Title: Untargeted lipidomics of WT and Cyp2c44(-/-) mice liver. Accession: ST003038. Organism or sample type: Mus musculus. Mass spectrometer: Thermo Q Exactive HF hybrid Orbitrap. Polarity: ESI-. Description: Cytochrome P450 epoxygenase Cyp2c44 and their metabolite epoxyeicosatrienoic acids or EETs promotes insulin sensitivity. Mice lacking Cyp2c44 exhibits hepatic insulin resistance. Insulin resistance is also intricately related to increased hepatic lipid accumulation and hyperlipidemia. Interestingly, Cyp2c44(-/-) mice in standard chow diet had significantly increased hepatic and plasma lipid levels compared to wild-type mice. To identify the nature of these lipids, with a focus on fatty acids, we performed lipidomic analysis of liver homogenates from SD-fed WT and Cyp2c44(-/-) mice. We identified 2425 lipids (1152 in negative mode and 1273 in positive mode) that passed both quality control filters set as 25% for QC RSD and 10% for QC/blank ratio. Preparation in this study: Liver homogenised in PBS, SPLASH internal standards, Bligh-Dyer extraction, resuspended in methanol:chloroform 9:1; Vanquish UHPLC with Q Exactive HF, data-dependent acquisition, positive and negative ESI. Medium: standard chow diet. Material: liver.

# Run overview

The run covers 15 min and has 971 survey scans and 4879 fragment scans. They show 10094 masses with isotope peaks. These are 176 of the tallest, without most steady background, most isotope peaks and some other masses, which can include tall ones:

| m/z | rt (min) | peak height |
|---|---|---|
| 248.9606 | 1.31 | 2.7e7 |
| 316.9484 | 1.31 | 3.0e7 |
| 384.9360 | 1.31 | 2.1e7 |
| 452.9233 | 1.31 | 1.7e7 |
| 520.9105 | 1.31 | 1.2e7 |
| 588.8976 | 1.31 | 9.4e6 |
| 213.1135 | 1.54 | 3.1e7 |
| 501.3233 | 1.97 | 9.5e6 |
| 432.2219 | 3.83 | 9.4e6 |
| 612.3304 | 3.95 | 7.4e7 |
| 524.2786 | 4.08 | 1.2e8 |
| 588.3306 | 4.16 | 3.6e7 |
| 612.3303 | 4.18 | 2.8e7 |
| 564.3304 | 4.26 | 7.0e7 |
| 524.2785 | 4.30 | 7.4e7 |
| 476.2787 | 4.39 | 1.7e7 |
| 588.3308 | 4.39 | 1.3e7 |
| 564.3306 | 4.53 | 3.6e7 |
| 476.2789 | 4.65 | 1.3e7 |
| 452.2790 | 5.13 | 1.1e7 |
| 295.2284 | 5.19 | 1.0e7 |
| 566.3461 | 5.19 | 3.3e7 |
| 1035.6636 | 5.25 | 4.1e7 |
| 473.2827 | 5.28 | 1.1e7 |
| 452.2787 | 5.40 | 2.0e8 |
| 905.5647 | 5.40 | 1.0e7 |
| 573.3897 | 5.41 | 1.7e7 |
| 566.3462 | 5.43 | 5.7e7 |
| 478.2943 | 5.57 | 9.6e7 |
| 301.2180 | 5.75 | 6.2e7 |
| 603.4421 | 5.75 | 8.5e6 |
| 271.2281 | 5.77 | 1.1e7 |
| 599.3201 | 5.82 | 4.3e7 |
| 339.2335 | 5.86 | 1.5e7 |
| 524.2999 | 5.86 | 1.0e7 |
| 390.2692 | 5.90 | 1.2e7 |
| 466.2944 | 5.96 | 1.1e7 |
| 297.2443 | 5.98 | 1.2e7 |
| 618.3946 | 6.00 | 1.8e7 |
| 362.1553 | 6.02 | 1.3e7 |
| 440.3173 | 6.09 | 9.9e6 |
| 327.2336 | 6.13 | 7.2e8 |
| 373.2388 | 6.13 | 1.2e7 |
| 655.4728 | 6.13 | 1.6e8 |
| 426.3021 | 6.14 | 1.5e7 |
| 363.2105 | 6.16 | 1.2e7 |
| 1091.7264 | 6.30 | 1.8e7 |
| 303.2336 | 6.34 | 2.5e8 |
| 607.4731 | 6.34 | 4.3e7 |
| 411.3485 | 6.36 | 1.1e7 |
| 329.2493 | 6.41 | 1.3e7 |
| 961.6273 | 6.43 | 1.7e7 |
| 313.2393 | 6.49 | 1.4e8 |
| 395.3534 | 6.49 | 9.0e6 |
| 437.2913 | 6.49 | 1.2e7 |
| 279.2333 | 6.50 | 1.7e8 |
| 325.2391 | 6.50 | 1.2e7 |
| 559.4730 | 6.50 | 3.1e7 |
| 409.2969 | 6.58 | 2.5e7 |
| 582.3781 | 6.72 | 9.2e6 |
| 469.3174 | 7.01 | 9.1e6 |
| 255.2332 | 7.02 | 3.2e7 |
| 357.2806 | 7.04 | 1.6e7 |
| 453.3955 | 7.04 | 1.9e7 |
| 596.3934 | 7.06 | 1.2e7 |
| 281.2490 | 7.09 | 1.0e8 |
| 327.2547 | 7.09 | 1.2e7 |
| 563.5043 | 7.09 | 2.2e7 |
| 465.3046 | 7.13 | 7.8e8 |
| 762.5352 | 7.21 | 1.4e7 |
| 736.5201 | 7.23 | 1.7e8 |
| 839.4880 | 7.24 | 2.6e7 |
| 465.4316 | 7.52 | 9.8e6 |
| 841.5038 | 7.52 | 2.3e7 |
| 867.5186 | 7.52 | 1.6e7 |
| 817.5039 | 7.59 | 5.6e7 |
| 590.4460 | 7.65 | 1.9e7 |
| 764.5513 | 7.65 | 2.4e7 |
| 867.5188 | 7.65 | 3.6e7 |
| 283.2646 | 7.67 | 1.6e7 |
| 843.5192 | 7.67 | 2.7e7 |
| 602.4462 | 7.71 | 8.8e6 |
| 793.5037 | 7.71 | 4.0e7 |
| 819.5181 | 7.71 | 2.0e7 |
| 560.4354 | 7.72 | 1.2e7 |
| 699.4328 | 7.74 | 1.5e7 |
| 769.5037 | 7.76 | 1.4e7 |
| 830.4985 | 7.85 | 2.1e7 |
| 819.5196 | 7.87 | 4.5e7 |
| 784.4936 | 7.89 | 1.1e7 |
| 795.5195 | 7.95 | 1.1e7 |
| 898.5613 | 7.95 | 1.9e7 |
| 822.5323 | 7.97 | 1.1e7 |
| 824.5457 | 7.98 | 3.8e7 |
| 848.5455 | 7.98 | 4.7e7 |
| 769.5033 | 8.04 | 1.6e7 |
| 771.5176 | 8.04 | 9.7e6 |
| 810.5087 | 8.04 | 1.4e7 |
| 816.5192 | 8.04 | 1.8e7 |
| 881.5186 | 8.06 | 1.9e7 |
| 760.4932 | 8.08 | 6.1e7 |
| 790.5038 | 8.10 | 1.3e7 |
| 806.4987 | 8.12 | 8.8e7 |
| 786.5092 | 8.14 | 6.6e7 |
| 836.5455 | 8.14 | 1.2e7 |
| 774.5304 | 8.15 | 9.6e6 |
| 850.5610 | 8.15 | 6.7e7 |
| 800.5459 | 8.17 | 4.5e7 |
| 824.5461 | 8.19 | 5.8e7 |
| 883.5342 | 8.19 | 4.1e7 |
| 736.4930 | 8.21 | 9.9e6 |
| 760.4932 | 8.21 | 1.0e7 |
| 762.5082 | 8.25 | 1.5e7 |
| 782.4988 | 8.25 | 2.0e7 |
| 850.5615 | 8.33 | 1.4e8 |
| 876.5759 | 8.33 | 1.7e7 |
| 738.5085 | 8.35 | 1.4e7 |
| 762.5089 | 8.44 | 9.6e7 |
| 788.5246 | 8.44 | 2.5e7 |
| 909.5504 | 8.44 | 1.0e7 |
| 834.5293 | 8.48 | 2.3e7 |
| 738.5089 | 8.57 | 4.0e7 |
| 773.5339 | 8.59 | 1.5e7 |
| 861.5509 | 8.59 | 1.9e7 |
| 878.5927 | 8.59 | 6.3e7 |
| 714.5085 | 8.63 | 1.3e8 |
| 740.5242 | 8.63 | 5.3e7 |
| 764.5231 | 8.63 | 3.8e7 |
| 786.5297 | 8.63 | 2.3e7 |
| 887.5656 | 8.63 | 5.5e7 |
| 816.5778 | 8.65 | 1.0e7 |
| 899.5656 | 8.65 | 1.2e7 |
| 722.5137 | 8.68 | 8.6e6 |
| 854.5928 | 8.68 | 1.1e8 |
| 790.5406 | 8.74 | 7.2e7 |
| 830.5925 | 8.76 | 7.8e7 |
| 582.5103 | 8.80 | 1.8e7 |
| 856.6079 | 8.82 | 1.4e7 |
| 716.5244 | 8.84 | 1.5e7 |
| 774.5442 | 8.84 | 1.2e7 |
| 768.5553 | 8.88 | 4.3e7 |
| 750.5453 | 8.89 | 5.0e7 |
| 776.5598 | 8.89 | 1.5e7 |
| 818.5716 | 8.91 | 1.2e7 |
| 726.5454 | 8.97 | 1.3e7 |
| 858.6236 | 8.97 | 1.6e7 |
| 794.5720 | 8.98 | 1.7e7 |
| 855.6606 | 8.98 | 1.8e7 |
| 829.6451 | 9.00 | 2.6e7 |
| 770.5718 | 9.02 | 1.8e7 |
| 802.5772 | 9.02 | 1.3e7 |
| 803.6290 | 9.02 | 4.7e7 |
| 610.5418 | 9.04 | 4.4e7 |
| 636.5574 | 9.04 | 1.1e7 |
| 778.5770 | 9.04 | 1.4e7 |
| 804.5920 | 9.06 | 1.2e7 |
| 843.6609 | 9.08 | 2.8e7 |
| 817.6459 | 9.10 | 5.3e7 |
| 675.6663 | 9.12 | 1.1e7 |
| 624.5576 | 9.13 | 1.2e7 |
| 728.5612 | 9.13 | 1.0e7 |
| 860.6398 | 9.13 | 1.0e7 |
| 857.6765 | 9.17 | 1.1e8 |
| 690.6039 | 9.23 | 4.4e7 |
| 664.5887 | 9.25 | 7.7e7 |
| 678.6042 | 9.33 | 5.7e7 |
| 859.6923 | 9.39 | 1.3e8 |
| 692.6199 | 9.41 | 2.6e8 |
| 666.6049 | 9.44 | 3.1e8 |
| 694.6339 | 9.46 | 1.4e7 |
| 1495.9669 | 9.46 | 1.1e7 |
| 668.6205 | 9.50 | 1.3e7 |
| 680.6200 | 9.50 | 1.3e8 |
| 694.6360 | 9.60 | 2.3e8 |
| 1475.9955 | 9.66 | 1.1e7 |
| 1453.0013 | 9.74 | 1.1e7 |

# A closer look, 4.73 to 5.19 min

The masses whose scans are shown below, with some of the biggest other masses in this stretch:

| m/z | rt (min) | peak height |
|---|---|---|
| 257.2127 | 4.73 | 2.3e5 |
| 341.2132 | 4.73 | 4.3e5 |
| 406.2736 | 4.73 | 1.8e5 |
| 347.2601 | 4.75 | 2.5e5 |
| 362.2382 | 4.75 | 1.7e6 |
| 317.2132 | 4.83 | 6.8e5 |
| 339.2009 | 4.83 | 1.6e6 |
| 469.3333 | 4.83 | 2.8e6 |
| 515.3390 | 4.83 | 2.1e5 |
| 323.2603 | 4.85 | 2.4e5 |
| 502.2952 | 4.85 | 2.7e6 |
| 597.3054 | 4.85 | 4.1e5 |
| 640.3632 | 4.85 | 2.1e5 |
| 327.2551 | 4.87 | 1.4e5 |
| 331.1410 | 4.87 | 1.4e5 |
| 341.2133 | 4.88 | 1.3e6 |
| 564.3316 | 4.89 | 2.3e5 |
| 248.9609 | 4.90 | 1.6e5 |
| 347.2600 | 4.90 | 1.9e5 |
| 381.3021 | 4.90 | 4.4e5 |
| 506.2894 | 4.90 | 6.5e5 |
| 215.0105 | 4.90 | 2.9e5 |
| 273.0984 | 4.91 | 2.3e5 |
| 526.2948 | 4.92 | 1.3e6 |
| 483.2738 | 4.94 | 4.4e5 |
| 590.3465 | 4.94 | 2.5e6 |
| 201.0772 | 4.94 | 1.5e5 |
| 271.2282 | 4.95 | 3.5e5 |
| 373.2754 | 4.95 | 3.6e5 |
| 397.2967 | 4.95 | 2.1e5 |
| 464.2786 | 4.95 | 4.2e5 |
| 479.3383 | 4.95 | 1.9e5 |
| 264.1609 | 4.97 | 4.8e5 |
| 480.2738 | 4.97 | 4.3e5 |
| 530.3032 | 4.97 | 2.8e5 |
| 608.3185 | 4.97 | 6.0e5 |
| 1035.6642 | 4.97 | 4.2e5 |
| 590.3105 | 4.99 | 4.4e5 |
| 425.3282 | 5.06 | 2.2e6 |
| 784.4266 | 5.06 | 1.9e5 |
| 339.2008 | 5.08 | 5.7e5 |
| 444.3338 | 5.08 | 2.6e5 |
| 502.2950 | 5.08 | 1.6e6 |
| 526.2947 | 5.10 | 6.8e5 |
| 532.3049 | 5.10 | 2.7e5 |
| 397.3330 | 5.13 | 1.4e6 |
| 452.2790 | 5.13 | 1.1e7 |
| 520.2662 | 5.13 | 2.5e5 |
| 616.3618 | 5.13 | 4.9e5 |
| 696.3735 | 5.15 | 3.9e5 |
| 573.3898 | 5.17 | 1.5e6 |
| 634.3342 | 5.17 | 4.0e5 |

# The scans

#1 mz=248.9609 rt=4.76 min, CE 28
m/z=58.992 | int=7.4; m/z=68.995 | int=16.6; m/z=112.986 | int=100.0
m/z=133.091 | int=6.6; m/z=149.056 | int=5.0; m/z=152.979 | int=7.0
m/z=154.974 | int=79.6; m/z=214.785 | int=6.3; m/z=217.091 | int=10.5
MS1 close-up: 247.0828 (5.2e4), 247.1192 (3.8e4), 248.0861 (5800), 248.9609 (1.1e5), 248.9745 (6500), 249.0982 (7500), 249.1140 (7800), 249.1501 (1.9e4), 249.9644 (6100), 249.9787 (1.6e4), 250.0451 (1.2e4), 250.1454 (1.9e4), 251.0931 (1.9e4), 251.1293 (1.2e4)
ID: Likely inorganic or metal-containing ion.

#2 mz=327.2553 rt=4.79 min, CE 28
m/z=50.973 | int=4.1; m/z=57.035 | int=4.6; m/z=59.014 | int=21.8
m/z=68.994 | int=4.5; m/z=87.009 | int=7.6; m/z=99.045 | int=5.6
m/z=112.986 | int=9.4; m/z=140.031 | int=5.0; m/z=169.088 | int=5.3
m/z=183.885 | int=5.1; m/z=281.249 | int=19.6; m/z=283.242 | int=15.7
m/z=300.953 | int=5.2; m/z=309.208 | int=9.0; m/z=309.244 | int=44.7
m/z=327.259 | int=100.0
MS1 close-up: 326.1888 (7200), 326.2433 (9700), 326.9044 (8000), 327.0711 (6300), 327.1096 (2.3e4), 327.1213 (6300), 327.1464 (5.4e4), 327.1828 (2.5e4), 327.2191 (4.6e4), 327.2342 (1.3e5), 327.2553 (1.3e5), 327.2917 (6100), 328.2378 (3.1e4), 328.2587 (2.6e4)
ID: Losses from the precursor: H2O to 309.244, CH2O2 to 281.249. Formula candidates: C19H35O4- 0.94. Assuming C19H35O4-: fragment formulas: 309.244 C19H33O3-, 281.249 C18H33O2-, 87.009 C3H3O3-, 59.014 C2H3O2-. The spectrum may be mixed.

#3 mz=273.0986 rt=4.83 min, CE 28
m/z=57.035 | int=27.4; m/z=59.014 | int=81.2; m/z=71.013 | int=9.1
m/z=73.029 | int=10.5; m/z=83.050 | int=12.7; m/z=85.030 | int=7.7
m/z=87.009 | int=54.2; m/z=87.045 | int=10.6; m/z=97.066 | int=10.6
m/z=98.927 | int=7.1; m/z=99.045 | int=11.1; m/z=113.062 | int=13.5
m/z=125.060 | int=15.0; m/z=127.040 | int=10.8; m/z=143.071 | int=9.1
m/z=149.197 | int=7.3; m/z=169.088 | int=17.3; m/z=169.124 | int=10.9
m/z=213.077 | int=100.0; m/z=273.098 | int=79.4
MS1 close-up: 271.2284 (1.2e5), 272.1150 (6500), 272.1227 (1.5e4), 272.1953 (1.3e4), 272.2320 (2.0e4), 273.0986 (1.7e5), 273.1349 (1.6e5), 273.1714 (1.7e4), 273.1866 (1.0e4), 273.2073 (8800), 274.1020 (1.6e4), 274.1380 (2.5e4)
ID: Assigned ions: 213.077 C10H13O5-, 59.014 C2H3O2-. Ion formula C12H17O7-; adduct and structure open.

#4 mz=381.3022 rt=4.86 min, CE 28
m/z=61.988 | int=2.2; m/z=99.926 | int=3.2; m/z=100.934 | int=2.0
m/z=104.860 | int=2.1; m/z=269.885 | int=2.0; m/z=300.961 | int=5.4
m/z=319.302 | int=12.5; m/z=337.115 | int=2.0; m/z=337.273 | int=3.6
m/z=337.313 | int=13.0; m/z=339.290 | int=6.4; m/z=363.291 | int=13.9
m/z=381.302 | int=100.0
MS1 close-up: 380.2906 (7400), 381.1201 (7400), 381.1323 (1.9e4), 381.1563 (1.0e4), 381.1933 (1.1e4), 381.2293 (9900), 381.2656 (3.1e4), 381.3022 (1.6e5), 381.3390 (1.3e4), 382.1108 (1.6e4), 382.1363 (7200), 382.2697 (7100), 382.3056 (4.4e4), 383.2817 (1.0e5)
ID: Fragment formulas: 363.291 C23H39O3-, 337.313 C22H41O2-, 319.302 C22H39O-. Ion formula C23H41O4-; adduct and structure open.

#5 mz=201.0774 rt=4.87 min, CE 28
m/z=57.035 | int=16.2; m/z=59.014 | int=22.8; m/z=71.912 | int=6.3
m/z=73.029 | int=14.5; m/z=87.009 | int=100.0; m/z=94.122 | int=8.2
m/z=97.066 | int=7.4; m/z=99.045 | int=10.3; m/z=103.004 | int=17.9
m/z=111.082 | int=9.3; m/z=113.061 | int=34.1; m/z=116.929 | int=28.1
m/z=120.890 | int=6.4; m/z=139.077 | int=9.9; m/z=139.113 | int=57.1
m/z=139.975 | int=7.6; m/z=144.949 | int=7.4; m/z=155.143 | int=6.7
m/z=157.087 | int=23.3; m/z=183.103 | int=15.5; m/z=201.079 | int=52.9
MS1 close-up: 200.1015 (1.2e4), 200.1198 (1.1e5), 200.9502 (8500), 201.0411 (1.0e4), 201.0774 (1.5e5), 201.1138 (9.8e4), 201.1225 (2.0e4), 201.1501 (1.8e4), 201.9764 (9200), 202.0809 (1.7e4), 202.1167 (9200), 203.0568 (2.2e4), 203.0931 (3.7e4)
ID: Best ion formula, uncertain: C9H13O5-. A better scan would help confirm this. The spectrum may be mixed.

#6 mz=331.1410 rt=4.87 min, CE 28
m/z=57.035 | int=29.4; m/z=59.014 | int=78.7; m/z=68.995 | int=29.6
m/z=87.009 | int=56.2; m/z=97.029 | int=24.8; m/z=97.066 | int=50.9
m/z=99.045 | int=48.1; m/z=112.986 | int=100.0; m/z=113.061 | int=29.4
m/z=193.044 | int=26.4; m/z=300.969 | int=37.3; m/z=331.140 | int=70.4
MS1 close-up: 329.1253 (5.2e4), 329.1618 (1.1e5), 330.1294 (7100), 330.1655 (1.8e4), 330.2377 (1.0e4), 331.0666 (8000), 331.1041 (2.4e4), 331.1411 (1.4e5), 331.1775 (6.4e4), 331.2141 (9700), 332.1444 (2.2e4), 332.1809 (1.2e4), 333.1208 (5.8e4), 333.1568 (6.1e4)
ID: Low-mass fragments fit 113.061 C6H9O2-, 99.045 C5H7O2-, 97.066 C6H9O-, 87.009 C3H3O3-, 59.014 C2H3O2-.

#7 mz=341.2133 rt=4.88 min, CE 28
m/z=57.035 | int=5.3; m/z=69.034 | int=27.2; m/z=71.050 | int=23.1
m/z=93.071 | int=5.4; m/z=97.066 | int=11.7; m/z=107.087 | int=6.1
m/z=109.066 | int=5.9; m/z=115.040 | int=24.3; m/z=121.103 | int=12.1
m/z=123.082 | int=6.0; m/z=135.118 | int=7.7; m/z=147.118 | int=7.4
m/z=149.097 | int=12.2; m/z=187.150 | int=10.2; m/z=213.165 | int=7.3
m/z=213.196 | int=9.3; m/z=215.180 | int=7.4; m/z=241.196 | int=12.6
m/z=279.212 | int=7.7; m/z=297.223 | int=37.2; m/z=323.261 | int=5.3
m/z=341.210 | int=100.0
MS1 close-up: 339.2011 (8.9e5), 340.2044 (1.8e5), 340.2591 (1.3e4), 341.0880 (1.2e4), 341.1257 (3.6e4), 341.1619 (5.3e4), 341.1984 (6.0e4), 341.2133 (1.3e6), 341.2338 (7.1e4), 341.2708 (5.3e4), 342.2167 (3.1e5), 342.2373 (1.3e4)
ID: The precursor loses CO2 (carbon dioxide) to 297.223. Lipid FA 22:7;O (C22H30O3, [M-H]-), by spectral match.

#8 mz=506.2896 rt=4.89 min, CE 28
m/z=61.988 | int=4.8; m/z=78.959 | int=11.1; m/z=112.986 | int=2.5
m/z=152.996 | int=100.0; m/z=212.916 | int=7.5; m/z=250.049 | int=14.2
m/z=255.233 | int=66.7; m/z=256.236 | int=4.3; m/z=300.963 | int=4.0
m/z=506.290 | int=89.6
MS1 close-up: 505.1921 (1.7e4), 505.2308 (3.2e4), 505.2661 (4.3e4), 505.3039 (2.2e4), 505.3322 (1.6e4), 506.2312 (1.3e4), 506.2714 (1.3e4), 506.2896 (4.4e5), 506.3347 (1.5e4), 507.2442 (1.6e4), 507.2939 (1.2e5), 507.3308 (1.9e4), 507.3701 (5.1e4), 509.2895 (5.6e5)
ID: Fragment formulas: 255.233 C16H31O2-, 152.996 C3H6O5P-. C24H45NO8P-; most likely C24H46NO8P as [M-H]-. No structure assigned.
Ranked candidates for C24H46NO8P [M-H]-: CCCCCCCCCCCCCCCC(=O)OCC(COP(=O)(O)O)OC(=O)C1CCCN1 (in silico), p=0.07; CCCCCCCCCCCCCCCC(=O)OCC(O)COP(=O)(O)OCCN=CCC=O (in silico), p=0.05; C=CC(=O)NCCOP(=O)(O)OCC(O)COC(=O)CCCCCCCCCCCCCCC (in silico), p=0.04; none of these, p=0.84

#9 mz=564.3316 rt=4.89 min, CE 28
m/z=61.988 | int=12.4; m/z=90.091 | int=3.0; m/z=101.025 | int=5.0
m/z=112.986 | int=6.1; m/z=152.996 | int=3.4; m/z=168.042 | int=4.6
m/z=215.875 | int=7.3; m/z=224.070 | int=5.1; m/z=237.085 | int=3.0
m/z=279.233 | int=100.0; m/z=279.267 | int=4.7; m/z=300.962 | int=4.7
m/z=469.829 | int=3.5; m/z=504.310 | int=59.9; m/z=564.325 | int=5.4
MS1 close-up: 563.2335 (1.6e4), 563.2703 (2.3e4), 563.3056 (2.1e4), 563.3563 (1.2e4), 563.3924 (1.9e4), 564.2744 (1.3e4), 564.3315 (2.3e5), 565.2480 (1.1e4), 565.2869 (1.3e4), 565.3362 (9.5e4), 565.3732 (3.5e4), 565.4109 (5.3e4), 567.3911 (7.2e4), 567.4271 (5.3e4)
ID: Assigned ions: 504.310 C25H47NO7P-, 279.233 C18H31O2-. lysophosphatidylcholine; LPC 18:2; C26H50NO7P; [M+HCOO]-.

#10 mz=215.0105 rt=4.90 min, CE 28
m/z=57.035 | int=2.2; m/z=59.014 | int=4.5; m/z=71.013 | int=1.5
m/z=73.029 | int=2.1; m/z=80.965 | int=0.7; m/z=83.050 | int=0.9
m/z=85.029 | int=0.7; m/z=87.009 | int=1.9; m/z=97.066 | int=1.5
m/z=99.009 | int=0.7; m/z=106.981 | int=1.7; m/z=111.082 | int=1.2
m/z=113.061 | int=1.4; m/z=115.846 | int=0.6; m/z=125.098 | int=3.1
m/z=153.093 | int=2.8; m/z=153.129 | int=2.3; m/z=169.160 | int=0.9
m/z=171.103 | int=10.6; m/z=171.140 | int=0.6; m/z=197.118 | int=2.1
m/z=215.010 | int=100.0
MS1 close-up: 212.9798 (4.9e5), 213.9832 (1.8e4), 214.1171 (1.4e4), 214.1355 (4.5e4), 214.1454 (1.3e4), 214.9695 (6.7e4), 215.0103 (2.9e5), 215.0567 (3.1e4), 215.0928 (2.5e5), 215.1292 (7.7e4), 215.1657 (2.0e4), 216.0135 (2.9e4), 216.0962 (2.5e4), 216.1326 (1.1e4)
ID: Low-mass fragments fit 99.009 C4H3O3-, 87.009 C3H3O3-, 85.029 C4H5O2-, 59.014 C2H3O2-, 57.035 C3H5O-. The spectrum may be mixed.

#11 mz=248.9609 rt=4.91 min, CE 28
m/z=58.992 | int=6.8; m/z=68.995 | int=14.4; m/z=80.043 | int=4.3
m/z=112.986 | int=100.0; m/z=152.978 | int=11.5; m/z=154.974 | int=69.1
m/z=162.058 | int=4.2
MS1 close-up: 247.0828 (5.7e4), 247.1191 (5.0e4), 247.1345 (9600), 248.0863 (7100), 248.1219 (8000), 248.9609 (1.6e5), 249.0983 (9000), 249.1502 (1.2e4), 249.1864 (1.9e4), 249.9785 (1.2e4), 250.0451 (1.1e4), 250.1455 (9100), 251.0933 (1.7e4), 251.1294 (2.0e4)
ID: Likely inorganic or metal-containing ion.

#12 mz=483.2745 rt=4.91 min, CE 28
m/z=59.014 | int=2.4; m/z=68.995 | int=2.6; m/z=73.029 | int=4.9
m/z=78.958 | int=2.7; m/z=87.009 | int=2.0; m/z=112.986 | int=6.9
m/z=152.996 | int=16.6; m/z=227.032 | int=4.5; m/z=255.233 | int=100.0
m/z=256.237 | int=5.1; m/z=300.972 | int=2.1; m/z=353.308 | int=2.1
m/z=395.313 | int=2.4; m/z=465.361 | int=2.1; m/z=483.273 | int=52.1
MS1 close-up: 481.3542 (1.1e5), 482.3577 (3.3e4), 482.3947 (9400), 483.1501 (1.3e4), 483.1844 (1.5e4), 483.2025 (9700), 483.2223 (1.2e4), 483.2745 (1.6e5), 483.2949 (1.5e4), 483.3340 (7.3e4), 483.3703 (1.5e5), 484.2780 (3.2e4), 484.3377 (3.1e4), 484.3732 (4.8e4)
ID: Fragments: 255.233 C16H31O2-, 227.032 C6H12O7P-, 152.996 C3H6O5P-, 73.029 C3H5O2-. A weak lead: LPG 16:0, C22H45O9P, [M-H]-. The spectrum may be mixed.

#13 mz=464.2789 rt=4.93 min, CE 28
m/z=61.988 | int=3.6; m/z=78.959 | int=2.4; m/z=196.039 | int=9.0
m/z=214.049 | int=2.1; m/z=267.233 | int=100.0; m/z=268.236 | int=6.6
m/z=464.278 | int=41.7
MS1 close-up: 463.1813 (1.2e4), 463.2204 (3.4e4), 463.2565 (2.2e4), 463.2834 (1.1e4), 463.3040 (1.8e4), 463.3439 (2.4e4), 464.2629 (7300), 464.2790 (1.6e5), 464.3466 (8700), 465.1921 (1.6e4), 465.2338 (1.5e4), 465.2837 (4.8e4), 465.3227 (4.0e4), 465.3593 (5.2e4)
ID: Fragments: 267.233 C17H31O2-, 196.039 C5H11NO5P-. lysophosphatidylethanolamine; LPE 17:1; C22H44NO7P; [M-H]-.

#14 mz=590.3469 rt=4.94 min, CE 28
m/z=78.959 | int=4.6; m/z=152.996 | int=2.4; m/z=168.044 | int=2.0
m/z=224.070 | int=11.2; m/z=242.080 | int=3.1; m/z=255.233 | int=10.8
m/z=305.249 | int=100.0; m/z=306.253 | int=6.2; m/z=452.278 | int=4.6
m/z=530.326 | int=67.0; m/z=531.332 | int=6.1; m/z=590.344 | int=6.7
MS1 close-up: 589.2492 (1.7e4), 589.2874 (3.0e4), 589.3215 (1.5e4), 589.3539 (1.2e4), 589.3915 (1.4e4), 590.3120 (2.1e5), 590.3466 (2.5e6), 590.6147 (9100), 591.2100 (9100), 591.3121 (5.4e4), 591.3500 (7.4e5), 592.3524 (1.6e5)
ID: Fragments: 530.326 C27H49NO7P-, 305.249 C20H33O2-. lysophosphatidylcholine; LPC 20:3; C28H52NO7P; [M+HCOO]-.

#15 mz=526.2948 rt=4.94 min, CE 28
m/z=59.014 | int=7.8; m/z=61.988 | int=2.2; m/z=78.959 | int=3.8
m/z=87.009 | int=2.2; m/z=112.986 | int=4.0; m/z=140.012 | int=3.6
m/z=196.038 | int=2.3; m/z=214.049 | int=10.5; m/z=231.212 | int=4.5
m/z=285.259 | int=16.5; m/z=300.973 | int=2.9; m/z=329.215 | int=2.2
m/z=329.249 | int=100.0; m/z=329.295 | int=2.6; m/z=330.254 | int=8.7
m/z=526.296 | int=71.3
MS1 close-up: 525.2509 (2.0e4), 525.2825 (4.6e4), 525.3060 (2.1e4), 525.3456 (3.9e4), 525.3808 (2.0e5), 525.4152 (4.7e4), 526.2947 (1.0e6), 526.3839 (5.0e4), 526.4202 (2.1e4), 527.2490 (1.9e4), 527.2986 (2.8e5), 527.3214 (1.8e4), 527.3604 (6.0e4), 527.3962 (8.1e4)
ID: Assigned product ions: 329.249 C22H33O2-, 285.259 C21H33-. [M-H]- of LPE 22:5, C27H46NO7P (rule-based lipid annotation).

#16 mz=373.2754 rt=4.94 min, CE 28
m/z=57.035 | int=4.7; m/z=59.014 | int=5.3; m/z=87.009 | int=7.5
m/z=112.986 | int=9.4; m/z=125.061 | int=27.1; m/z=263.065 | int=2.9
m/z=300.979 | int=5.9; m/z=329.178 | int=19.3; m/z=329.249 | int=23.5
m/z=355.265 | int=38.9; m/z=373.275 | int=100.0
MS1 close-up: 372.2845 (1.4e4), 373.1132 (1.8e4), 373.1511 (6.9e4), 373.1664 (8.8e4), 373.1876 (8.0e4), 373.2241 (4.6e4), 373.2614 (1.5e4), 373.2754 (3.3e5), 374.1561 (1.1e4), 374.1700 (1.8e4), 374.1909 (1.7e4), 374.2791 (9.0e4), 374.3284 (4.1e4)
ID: Peaks explained: 355.265 C24H35O2-, 125.061 C7H9O2-. Best ion formula, uncertain: C24H37O3-.

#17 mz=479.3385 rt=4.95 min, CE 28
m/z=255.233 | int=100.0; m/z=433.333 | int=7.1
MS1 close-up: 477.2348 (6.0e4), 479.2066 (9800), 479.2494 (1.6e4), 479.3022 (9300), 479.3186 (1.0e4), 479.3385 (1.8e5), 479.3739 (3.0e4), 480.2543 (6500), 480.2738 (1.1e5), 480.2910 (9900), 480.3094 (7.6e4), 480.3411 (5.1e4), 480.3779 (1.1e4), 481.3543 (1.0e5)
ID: Fragment formulas: 433.333 C27H45O4-, 255.233 C16H31O2-. Ion formula C28H47O6-; adduct and structure open.

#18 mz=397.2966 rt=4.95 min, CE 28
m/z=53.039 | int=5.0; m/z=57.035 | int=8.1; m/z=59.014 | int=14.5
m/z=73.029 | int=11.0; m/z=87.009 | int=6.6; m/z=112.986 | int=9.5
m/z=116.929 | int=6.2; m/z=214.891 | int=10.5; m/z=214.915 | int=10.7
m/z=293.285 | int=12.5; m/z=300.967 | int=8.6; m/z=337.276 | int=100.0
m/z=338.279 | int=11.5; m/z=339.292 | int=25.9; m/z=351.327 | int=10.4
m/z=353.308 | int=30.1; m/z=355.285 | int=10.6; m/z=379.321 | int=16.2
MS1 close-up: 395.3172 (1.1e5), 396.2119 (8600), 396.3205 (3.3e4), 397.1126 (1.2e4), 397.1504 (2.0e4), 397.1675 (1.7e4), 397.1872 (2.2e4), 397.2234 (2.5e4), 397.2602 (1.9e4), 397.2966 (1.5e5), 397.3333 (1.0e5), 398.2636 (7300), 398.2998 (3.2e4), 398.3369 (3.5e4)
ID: Assigned product ions: 339.292 C21H39O3-, 337.276 C21H37O3-, 59.014 C2H3O2-. Ion formula C23H41O5-; adduct and structure open.

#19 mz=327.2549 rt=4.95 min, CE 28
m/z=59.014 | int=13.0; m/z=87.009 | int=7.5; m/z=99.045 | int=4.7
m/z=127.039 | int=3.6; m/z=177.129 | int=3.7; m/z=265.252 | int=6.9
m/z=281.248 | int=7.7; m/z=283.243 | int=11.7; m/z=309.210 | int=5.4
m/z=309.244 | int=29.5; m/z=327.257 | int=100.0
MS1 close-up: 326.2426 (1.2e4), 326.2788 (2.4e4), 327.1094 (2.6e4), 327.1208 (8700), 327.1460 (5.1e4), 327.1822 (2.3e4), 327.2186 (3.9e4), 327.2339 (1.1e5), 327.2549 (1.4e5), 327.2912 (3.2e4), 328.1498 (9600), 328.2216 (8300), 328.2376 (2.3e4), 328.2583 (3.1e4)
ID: Losses from the precursor: H2O to 309.244. Low-mass fragments fit 99.045 C5H7O2-, 87.009 C3H3O3-, 59.014 C2H3O2-. The spectrum may be mixed.

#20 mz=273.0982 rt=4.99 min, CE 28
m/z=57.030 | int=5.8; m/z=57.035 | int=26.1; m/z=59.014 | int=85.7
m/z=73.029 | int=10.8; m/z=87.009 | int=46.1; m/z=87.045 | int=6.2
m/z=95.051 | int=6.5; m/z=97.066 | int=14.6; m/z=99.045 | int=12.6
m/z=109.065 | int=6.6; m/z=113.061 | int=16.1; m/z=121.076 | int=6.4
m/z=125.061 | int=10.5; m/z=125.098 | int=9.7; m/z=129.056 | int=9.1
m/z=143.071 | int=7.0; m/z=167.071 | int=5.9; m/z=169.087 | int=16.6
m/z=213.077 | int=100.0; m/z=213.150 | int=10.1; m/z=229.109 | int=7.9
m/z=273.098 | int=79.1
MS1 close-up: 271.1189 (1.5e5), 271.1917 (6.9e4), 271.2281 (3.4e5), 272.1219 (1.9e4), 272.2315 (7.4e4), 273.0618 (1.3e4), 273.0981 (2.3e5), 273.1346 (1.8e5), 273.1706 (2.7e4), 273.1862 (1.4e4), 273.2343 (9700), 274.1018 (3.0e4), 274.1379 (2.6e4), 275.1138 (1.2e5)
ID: Assigned product ions: 213.077 C10H13O5-, 169.087 C9H13O3-, 113.061 C6H9O2-, 87.009 C3H3O3-, 59.014 C2H3O2-, 57.035 C3H5O-. Ion formula C12H17O7-; adduct and structure open.

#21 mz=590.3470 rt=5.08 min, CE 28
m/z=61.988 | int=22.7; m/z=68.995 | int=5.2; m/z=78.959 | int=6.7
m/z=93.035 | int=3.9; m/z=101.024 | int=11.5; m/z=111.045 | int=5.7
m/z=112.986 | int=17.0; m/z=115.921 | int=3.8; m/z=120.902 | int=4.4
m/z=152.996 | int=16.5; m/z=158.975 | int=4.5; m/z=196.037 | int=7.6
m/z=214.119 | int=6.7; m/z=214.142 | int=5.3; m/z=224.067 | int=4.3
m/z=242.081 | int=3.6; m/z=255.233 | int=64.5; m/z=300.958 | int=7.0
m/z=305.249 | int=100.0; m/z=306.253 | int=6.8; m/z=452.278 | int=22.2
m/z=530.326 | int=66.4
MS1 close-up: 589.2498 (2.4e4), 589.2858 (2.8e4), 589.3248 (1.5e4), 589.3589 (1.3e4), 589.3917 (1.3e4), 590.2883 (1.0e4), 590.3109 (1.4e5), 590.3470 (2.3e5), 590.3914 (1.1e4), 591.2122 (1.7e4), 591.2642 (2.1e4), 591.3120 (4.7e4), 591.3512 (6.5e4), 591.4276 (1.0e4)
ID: Peaks explained: 530.326 C27H49NO7P-, 452.278 C21H43NO7P-, 305.249 C20H33O2-, 255.233 C16H31O2-. Level 3: LPC 20:3 | C28H52NO7P | [M+HCOO]-.

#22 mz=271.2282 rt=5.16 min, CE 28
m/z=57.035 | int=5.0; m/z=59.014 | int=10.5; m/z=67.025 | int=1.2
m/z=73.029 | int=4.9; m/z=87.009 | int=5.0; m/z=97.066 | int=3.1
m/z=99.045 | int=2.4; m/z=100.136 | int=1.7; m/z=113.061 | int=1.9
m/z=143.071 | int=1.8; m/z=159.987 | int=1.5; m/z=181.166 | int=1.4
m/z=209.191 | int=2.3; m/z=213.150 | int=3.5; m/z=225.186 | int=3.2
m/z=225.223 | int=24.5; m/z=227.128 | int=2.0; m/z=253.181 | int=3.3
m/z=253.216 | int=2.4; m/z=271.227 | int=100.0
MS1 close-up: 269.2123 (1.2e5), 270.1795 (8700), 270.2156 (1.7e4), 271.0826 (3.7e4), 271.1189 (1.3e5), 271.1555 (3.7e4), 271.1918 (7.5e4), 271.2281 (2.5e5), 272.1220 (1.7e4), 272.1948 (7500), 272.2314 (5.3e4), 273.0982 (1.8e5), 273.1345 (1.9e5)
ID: Assigned ions: 225.223 C15H29O-, 87.009 C3H3O3-, 59.014 C2H3O2-. Ion formula C16H31O3-; adduct and structure open.

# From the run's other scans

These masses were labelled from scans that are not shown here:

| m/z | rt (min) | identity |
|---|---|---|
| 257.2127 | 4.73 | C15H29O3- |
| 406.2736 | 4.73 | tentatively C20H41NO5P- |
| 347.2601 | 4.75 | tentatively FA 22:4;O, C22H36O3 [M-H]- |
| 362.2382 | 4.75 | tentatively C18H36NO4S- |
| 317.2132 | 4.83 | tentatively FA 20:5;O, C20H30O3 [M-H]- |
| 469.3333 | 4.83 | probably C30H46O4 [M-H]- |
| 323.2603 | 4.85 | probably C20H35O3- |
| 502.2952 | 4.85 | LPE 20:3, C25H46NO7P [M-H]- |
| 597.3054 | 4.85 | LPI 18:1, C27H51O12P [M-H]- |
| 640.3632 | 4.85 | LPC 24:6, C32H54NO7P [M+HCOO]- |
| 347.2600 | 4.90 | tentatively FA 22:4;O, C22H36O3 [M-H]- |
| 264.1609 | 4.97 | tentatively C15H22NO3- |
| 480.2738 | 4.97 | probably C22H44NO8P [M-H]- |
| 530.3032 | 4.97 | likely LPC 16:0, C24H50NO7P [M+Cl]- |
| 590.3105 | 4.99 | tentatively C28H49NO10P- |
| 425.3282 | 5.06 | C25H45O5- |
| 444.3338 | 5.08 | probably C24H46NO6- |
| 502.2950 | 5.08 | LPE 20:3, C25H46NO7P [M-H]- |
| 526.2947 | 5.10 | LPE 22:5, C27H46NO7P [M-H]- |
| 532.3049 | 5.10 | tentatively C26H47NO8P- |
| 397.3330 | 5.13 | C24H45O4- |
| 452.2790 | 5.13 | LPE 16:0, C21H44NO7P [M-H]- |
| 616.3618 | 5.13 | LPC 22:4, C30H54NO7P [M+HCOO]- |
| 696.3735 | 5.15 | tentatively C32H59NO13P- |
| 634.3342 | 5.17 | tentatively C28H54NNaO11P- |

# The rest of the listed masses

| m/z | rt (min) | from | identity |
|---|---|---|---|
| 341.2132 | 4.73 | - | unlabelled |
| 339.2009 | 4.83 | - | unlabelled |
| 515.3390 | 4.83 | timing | probably [M+HCOO]- of the molecule that gives 469.3333 (C30H46O4) |
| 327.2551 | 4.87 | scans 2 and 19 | unlabelled |
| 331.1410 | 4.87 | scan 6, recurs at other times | unlabelled (perhaps background, or a peak's tail) |
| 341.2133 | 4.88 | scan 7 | putatively FA 22:7;O, C22H30O3 [M-H]- |
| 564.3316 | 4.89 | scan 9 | LPC 18:2, C26H50NO7P [M+HCOO]- |
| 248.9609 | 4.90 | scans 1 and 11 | probably an inorganic or metal-containing ion |
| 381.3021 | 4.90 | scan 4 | C23H41O4- |
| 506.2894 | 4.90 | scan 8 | probably C24H46NO8P [M-H]- |
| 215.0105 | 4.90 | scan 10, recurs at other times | unlabelled (perhaps background, or a peak's tail) |
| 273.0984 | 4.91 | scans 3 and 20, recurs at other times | C12H17O7- (perhaps background, or a peak's tail) |
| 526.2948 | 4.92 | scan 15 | LPE 22:5, C27H46NO7P [M-H]- |
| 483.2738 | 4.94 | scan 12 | tentatively LPG 16:0, C22H45O9P [M-H]- (the spectrum may be mixed) |
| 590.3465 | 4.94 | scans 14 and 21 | LPC 20:3, C28H52NO7P [M+HCOO]- |
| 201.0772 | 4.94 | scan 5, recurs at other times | tentatively C9H13O5- (the spectrum may be mixed) (perhaps background, or a peak's tail) |
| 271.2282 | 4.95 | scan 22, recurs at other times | C16H31O3- (perhaps background, or a peak's tail) |
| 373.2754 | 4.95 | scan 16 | tentatively C24H37O3- |
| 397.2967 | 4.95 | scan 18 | C23H41O5- |
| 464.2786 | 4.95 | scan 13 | LPE 17:1, C22H44NO7P [M-H]- |
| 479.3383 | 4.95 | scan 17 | C28H47O6- |
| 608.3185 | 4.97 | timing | probably [M+CF3COO]- of the molecule that gives 530.3032 (likely LPC 16:0) |
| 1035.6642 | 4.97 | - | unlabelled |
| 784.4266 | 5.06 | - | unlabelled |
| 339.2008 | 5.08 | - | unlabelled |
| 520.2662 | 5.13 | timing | probably [M-H+HCOONa]- of the molecule that gives 452.2790 (LPE 16:0) |
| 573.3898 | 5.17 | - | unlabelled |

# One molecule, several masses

- At 4.83 min, 2 masses probably come from one molecule, C30H46O4: 469.3333 [M-H]- and 515.3390 [M+HCOO]-.
- At 4.97 min, 2 masses probably come from one molecule, likely LPC 16:0 (C24H50NO7P): 530.3032 [M+Cl]- and 608.3185 [M+CF3COO]-.
- At 5.13 min, 2 masses probably come from one molecule, LPE 16:0 (C21H44NO7P): 452.2790 [M-H]- and 520.2662 [M-H+HCOONa]-.